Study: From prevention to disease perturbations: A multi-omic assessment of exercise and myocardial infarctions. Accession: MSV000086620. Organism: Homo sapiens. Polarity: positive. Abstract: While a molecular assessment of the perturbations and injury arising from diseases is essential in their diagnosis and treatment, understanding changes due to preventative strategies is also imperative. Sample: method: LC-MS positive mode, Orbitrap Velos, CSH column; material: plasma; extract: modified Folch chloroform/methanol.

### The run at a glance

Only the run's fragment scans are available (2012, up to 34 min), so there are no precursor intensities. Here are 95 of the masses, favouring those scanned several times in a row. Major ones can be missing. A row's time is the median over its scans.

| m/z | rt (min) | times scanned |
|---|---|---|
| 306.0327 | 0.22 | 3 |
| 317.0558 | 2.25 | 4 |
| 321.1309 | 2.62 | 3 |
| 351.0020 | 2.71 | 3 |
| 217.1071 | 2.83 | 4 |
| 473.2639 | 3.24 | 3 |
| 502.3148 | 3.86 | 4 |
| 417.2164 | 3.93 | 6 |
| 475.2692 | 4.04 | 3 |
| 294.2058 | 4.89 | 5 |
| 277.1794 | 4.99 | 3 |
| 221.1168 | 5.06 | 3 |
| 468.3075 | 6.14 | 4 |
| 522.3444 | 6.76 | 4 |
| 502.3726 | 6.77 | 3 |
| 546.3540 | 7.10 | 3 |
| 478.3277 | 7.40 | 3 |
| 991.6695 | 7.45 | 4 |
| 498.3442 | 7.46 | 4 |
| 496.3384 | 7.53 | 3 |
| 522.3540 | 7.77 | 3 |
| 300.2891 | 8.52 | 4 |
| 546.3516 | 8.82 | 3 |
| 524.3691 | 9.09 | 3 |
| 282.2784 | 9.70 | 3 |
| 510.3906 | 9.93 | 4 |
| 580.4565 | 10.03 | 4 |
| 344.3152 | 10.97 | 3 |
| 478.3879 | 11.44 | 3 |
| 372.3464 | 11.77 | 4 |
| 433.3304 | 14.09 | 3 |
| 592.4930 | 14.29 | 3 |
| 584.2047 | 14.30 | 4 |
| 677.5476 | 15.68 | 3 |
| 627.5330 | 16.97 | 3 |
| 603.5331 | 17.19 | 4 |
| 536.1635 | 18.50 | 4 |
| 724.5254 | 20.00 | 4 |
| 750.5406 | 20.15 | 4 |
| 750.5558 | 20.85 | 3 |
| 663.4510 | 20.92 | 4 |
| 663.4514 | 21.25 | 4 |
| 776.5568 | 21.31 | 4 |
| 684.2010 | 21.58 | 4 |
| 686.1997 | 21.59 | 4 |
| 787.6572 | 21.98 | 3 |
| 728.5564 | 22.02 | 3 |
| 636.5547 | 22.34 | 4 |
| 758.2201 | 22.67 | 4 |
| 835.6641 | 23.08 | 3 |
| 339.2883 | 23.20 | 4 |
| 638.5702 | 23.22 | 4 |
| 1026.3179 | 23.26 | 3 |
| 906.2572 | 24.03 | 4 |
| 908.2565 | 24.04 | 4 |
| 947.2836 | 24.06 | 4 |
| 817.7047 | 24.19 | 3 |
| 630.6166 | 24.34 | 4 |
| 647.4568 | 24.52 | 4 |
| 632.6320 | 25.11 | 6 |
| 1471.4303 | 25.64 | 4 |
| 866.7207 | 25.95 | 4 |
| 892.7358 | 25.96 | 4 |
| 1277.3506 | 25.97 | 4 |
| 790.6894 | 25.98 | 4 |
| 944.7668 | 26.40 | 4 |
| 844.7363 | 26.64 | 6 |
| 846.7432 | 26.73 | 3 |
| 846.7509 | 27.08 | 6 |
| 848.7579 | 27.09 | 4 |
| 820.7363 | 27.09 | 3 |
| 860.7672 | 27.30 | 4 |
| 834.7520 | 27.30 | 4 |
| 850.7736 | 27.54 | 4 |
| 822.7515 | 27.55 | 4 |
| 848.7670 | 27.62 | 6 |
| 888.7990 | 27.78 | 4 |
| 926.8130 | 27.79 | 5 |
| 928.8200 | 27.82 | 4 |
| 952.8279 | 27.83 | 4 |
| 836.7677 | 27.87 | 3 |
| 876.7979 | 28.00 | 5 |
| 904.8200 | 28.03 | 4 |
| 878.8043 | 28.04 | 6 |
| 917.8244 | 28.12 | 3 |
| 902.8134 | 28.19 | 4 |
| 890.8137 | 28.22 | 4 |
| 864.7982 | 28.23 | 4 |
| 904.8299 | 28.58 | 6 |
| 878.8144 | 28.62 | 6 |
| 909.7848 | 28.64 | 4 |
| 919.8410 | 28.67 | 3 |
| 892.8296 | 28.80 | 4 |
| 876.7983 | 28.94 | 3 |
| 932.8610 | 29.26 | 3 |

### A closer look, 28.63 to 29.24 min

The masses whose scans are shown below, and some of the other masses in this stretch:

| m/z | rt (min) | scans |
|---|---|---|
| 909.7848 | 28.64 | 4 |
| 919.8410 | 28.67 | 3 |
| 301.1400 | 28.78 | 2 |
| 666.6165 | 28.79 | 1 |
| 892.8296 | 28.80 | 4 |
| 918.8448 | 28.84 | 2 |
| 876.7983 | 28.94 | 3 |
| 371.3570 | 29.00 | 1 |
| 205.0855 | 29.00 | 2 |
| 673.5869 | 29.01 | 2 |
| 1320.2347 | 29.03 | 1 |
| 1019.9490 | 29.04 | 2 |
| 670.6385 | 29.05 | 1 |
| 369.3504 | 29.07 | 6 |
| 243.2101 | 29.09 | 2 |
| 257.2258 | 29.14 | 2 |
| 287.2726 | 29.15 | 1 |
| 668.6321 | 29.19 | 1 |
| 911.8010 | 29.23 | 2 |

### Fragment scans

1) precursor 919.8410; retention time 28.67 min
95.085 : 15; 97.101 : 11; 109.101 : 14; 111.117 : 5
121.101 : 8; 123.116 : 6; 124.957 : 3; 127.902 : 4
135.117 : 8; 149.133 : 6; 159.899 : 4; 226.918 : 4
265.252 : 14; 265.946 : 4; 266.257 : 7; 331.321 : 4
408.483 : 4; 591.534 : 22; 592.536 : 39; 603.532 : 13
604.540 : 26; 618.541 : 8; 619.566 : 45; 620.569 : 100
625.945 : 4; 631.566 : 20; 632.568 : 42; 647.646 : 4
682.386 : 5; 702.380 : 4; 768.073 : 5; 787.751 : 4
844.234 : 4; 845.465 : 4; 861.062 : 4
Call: The ion is C57H111N2O6+. Another ion of the same compound would help confirm this.
Peaks: 647.646 C42H83N2O2+ | 631.566 C41H75O4+ | 619.566 C40H75O4+ | 591.534 C38H71O4+ | 265.252 C18H33O+ | 149.133 C11H17+ | 135.117 C10H15+ | 123.116 C9H15+ | 121.101 C9H13+ | 111.117 C8H15+ | 109.101 C8H13+ | 97.101 C7H13+ | 95.085 C7H11+

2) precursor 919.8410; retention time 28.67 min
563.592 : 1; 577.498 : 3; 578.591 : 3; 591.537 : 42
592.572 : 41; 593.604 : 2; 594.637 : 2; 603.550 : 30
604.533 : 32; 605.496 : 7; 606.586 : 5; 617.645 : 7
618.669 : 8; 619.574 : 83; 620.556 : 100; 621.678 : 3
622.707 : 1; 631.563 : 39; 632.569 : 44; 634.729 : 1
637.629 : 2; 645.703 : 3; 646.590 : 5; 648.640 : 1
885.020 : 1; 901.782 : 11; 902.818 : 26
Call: Ion formula probably C57H111N2O6+.

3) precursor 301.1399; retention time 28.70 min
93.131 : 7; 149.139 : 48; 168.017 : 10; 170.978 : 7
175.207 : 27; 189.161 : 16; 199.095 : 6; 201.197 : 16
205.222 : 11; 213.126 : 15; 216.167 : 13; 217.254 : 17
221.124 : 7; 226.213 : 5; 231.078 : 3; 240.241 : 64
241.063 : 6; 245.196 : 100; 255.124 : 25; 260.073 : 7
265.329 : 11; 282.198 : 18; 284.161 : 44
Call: Ion formula probably C16H22NaO4+. This scan alone may not settle the call.

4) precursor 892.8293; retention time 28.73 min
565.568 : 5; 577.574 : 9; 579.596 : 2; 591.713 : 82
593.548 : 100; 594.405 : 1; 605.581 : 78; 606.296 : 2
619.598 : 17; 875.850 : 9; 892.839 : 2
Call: Ion formula probably C56H110NO6+.

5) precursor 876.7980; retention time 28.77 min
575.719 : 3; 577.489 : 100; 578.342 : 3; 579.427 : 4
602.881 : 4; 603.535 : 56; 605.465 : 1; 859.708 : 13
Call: Ion formula probably C55H106NO6+. This scan alone may not settle the call. Much of the strong signal is not assigned to this ion.

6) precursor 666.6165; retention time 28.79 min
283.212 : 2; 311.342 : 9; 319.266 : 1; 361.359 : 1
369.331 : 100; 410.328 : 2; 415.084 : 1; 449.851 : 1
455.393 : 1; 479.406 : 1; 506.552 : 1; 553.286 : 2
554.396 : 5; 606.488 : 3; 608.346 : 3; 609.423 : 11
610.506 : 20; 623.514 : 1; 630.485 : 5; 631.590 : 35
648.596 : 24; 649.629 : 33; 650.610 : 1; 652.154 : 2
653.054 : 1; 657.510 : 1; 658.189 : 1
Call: Ion formula probably C45H80NO2+. This scan alone may not settle the call. Much of the strong signal is not assigned to this ion.

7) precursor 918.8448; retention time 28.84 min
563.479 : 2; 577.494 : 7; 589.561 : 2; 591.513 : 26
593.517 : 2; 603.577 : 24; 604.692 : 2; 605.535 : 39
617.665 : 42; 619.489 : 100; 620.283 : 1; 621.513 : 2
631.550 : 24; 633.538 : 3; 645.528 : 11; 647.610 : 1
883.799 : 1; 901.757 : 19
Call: The ion is C58H112NO6+. This scan alone may not settle the call. Much of the strong signal is not assigned to this ion.

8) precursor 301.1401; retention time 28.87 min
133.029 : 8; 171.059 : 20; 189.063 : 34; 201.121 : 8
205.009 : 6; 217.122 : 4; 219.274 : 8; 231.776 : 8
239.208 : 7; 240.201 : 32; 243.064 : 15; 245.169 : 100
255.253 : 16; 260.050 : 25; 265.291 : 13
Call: Ion formula probably C16H22NaO4+. This scan alone may not settle the call.

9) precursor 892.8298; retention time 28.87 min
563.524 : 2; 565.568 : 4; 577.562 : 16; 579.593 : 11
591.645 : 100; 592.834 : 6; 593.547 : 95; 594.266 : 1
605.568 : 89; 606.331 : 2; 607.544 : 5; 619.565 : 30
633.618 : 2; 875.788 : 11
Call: Ion formula probably C56H110NO6+.
Peaks: 619.565 C40H75O4+ | 593.547 C38H73O4+ | 591.645 C41H83O+

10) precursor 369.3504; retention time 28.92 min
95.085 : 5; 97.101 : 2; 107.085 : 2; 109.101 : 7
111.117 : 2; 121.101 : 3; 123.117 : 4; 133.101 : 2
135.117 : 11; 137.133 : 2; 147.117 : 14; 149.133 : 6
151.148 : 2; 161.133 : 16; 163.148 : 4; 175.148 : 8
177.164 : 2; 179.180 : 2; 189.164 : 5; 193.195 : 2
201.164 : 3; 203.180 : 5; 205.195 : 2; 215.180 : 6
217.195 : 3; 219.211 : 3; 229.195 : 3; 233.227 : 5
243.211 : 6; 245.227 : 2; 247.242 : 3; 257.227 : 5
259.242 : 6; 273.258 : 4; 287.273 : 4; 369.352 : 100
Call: The ion is C27H45+. Class: Steroids and steroid derivatives.
Peaks: 369.352 precursor | 287.273 C21H35+ (loss of C6H10) | 273.258 C20H33+ (loss of C7H12) | 259.242 C19H31+ (loss of C8H14) | 257.227 C19H29+ (loss of C8H16) | 247.242 C18H31+ (loss of C9H14) | 245.227 C18H29+ (loss of C9H16) | 243.211 C18H27+ (loss of C9H18) | 233.227 C17H29+ (loss of C10H16) | 229.195 C17H25+ (loss of C10H20) | 219.211 C16H27+ (loss of C11H18) | 217.195 C16H25+ (loss of C11H20) | 215.180 C16H23+ (loss of C11H22) | 205.195 C15H25+ (loss of C12H20) | 203.180 C15H23+ (loss of C12H22) | 201.164 C15H21+ (loss of C12H24) | 193.195 C14H25+ (loss of C13H20) | 189.164 C14H21+ (loss of C13H24) | 179.180 C13H23+ (loss of C14H22) | 177.164 C13H21+ (loss of C14H24) | 175.148 C13H19+ (loss of C14H26) | 163.148 C12H19+ | 161.133 C12H17+ | 151.148 C11H19+ | 149.133 C11H17+ | 147.117 C11H15+ | 137.133 C10H17+ | 135.117 C10H15+ | 133.101 C10H13+ | 123.117 C9H15+ | 121.101 C9H13+ | 111.117 C8H15+ | 109.101 C8H13+ | 107.085 C8H11+ | 97.101 C7H13+ | 95.085 C7H11+

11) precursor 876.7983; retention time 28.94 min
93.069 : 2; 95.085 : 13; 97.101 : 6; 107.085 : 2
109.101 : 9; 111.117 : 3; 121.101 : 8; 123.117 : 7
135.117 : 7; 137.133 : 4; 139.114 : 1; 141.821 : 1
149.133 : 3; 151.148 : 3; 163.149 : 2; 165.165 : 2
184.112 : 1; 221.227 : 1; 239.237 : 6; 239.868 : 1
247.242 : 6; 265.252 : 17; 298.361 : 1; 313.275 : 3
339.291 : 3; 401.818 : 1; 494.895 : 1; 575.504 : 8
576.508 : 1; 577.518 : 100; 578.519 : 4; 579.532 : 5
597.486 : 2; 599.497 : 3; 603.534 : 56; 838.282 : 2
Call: Level 3: TG 52:2 | C55H102O6 | [M+NH4]+. Sum composition; the individual chains are not resolved.
Peaks: 603.534 C39H71O4+ | 579.532 C37H71O4+ | 577.518 C37H69O4+ | 575.504 C37H67O4+ | 265.252 C18H33O+ | 247.242 C18H31+ | 239.237 C16H31O+ | 135.117 C10H15+ | 123.117 C9H15+ | 121.101 C9H13+ | 109.101 C8H13+ | 97.101 C7H13+ | 95.085 C7H11+

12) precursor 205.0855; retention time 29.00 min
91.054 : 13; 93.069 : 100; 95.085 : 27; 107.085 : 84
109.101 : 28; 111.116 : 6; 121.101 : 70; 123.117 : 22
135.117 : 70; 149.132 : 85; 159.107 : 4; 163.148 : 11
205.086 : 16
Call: The ion is C12H13O3+.
Peaks: 205.086 precursor | 121.101 C9H13+ (loss of C3O3) | 107.085 C8H11+ (loss of C4H2O3) | 93.069 C7H9+ (loss of C5H4O3) | 91.054 C7H7+ (loss of C5H6O3)

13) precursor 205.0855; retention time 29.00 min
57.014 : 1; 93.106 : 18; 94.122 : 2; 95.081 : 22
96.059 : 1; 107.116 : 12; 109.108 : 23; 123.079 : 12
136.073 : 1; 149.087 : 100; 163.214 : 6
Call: The ion is C12H13O3+. This scan alone may not settle the call. Much of the strong signal is not assigned to this ion.

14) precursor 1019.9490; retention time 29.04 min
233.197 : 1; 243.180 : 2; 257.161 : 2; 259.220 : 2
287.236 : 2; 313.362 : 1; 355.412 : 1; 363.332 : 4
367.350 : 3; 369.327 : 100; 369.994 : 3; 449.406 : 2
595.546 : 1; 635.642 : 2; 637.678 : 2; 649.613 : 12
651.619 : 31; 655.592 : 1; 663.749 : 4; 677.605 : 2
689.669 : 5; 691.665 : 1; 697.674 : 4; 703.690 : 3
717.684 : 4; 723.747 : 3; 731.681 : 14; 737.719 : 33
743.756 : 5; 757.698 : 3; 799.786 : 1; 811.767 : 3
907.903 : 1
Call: Ion formula probably C72H123O2+. This scan alone may not settle the call. Much of the strong signal is not assigned to this ion.

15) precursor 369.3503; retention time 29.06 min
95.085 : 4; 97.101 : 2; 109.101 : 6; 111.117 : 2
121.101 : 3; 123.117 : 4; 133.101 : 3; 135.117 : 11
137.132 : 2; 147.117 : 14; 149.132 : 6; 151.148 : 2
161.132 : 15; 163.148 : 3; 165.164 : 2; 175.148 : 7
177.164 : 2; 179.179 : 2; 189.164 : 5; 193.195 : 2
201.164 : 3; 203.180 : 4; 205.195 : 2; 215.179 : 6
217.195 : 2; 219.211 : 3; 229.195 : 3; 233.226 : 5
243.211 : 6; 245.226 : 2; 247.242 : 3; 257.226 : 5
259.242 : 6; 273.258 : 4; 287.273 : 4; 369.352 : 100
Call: The ion is C27H45+. Class: Steroids and steroid derivatives.
Peaks: 369.352 precursor | 287.273 C21H35+ (loss of C6H10) | 273.258 C20H33+ (loss of C7H12) | 259.242 C19H31+ (loss of C8H14) | 257.226 C19H29+ (loss of C8H16) | 247.242 C18H31+ (loss of C9H14) | 245.226 C18H29+ (loss of C9H16) | 243.211 C18H27+ (loss of C9H18) | 233.226 C17H29+ (loss of C10H16) | 229.195 C17H25+ (loss of C10H20) | 219.211 C16H27+ (loss of C11H18) | 217.195 C16H25+ (loss of C11H20) | 215.179 C16H23+ (loss of C11H22) | 205.195 C15H25+ (loss of C12H20) | 203.180 C15H23+ (loss of C12H22) | 201.164 C15H21+ (loss of C12H24) | 193.195 C14H25+ (loss of C13H20) | 189.164 C14H21+ (loss of C13H24) | 179.179 C13H23+ (loss of C14H22) | 177.164 C13H21+ (loss of C14H24) | 175.148 C13H19+ (loss of C14H26) | 165.164 C12H21+ | 163.148 C12H19+ | 161.132 C12H17+ | 151.148 C11H19+ | 149.132 C11H17+ | 147.117 C11H15+ | 137.132 C10H17+ | 135.117 C10H15+ | 133.101 C10H13+ | 123.117 C9H15+ | 121.101 C9H13+ | 111.117 C8H15+ | 109.101 C8H13+ | 97.101 C7H13+ | 95.085 C7H11+

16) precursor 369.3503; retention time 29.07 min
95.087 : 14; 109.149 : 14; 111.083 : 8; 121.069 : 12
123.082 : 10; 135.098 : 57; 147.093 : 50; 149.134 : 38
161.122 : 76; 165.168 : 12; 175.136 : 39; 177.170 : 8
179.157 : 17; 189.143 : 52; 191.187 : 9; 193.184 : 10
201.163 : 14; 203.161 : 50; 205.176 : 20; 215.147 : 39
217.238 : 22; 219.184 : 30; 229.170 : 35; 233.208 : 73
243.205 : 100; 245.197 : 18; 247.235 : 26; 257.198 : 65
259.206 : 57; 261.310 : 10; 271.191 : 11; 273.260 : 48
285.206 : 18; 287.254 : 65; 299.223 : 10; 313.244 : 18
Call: Ion formula probably C27H45+. This scan alone may not settle the call. Much of the strong signal is not assigned to this ion.

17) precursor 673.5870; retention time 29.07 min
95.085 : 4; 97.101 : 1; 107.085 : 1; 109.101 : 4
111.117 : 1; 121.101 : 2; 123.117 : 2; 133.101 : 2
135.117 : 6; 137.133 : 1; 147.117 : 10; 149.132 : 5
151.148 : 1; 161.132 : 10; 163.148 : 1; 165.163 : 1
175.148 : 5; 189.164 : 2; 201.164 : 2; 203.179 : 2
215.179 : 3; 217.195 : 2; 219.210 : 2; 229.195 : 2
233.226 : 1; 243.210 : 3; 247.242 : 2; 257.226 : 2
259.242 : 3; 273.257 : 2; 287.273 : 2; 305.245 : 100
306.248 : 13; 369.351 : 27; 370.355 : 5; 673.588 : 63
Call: C45H78NaO2+; most likely C45H78O2 as [M+Na]+. No structure assigned. Class: Steroids and steroid derivatives.
Peaks: 673.588 precursor | 369.351 C27H45+ | 305.245 C18H34NaO2+ | 175.148 C13H19+ | 161.132 C12H17+ | 149.132 C11H17+ | 147.117 C11H15+ | 135.117 C10H15+ | 109.101 C8H13+

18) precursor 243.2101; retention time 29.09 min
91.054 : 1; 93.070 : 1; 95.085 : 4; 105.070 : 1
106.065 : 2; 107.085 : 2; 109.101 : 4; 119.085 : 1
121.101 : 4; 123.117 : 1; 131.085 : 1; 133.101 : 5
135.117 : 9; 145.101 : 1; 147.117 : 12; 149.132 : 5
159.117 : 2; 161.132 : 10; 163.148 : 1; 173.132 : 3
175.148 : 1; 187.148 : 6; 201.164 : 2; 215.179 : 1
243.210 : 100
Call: The ion is C18H27+.
Peaks: 243.210 precursor | 215.179 C16H23+ (loss of C2H4) | 201.164 C15H21+ (loss of C3H6) | 187.148 C14H19+ (loss of C4H8) | 175.148 C13H19+ (loss of C5H8) | 173.132 C13H17+ (loss of C5H10) | 163.148 C12H19+ (loss of C6H8) | 161.132 C12H17+ (loss of C6H10) | 159.117 C12H15+ (loss of C6H12) | 149.132 C11H17+ (loss of C7H10) | 147.117 C11H15+ (loss of C7H12) | 145.101 C11H13+ (loss of C7H14) | 135.117 C10H15+ (loss of C8H12) | 133.101 C10H13+ (loss of C8H14) | 131.085 C10H11+ (loss of C8H16) | 123.117 C9H15+ (loss of C9H12) | 121.101 C9H13+ (loss of C9H14) | 119.085 C9H11+ (loss of C9H16) | 109.101 C8H13+ (loss of C10H14) | 107.085 C8H11+ (loss of C10H16) | 105.070 C8H9+ (loss of C10H18) | 95.085 C7H11+ (loss of C11H16) | 93.070 C7H9+ (loss of C11H18) | 91.054 C7H7+ (loss of C11H20)

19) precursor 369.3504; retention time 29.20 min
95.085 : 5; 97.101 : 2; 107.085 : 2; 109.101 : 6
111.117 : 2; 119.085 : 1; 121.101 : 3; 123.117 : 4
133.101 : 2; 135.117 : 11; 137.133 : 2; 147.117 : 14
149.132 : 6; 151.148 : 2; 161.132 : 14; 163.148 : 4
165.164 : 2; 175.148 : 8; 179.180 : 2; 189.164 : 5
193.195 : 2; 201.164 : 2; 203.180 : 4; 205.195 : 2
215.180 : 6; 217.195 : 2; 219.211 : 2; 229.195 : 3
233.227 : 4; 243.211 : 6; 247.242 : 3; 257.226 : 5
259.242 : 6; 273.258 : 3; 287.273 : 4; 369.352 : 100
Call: The ion is C27H45+. Class: Steroids and steroid derivatives.
Peaks: 369.352 precursor | 287.273 C21H35+ (loss of C6H10) | 273.258 C20H33+ (loss of C7H12) | 259.242 C19H31+ (loss of C8H14) | 257.226 C19H29+ (loss of C8H16) | 247.242 C18H31+ (loss of C9H14) | 243.211 C18H27+ (loss of C9H18) | 233.227 C17H29+ (loss of C10H16) | 229.195 C17H25+ (loss of C10H20) | 219.211 C16H27+ (loss of C11H18) | 217.195 C16H25+ (loss of C11H20) | 215.180 C16H23+ (loss of C11H22) | 205.195 C15H25+ (loss of C12H20) | 203.180 C15H23+ (loss of C12H22) | 201.164 C15H21+ (loss of C12H24) | 193.195 C14H25+ (loss of C13H20) | 189.164 C14H21+ (loss of C13H24) | 179.180 C13H23+ (loss of C14H22) | 175.148 C13H19+ (loss of C14H26) | 165.164 C12H21+ | 163.148 C12H19+ | 161.132 C12H17+ | 151.148 C11H19+ | 149.132 C11H17+ | 147.117 C11H15+ | 137.133 C10H17+ | 135.117 C10H15+ | 133.101 C10H13+ | 123.117 C9H15+ | 121.101 C9H13+ | 119.085 C9H11+ | 111.117 C8H15+ | 109.101 C8H13+ | 107.085 C8H11+ | 97.101 C7H13+ | 95.085 C7H11+

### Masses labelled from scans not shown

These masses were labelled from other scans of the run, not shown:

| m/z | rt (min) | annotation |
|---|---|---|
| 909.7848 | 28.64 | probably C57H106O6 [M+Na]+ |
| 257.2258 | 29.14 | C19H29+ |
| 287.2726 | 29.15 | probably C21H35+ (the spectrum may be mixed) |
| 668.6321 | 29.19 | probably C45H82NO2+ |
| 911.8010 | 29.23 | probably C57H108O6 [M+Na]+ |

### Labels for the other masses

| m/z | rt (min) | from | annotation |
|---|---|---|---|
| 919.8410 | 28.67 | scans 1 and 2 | probably C57H111N2O6+ |
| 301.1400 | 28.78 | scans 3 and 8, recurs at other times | tentatively C16H22NaO4+ (perhaps background, or a peak's tail) |
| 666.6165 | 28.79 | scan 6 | tentatively C45H80NO2+ (the spectrum may be mixed) |
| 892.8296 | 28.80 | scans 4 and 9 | tentatively C56H110NO6+ |
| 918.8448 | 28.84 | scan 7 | probably C58H112NO6+ (the spectrum may be mixed) |
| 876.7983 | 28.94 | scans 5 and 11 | TG 52:2, C55H102O6 [M+NH4]+ |
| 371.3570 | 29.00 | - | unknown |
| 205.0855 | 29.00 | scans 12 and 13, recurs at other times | C12H13O3+ (perhaps background, or a peak's tail) |
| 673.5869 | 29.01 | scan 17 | probably C45H78O2 [M+Na]+ |
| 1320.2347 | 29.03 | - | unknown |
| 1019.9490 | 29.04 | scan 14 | tentatively C72H123O2+ (the spectrum may be mixed) |
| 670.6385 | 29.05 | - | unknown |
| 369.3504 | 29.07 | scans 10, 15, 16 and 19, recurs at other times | C27H45+ (perhaps background, or a peak's tail) |
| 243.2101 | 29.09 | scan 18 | C18H27+ |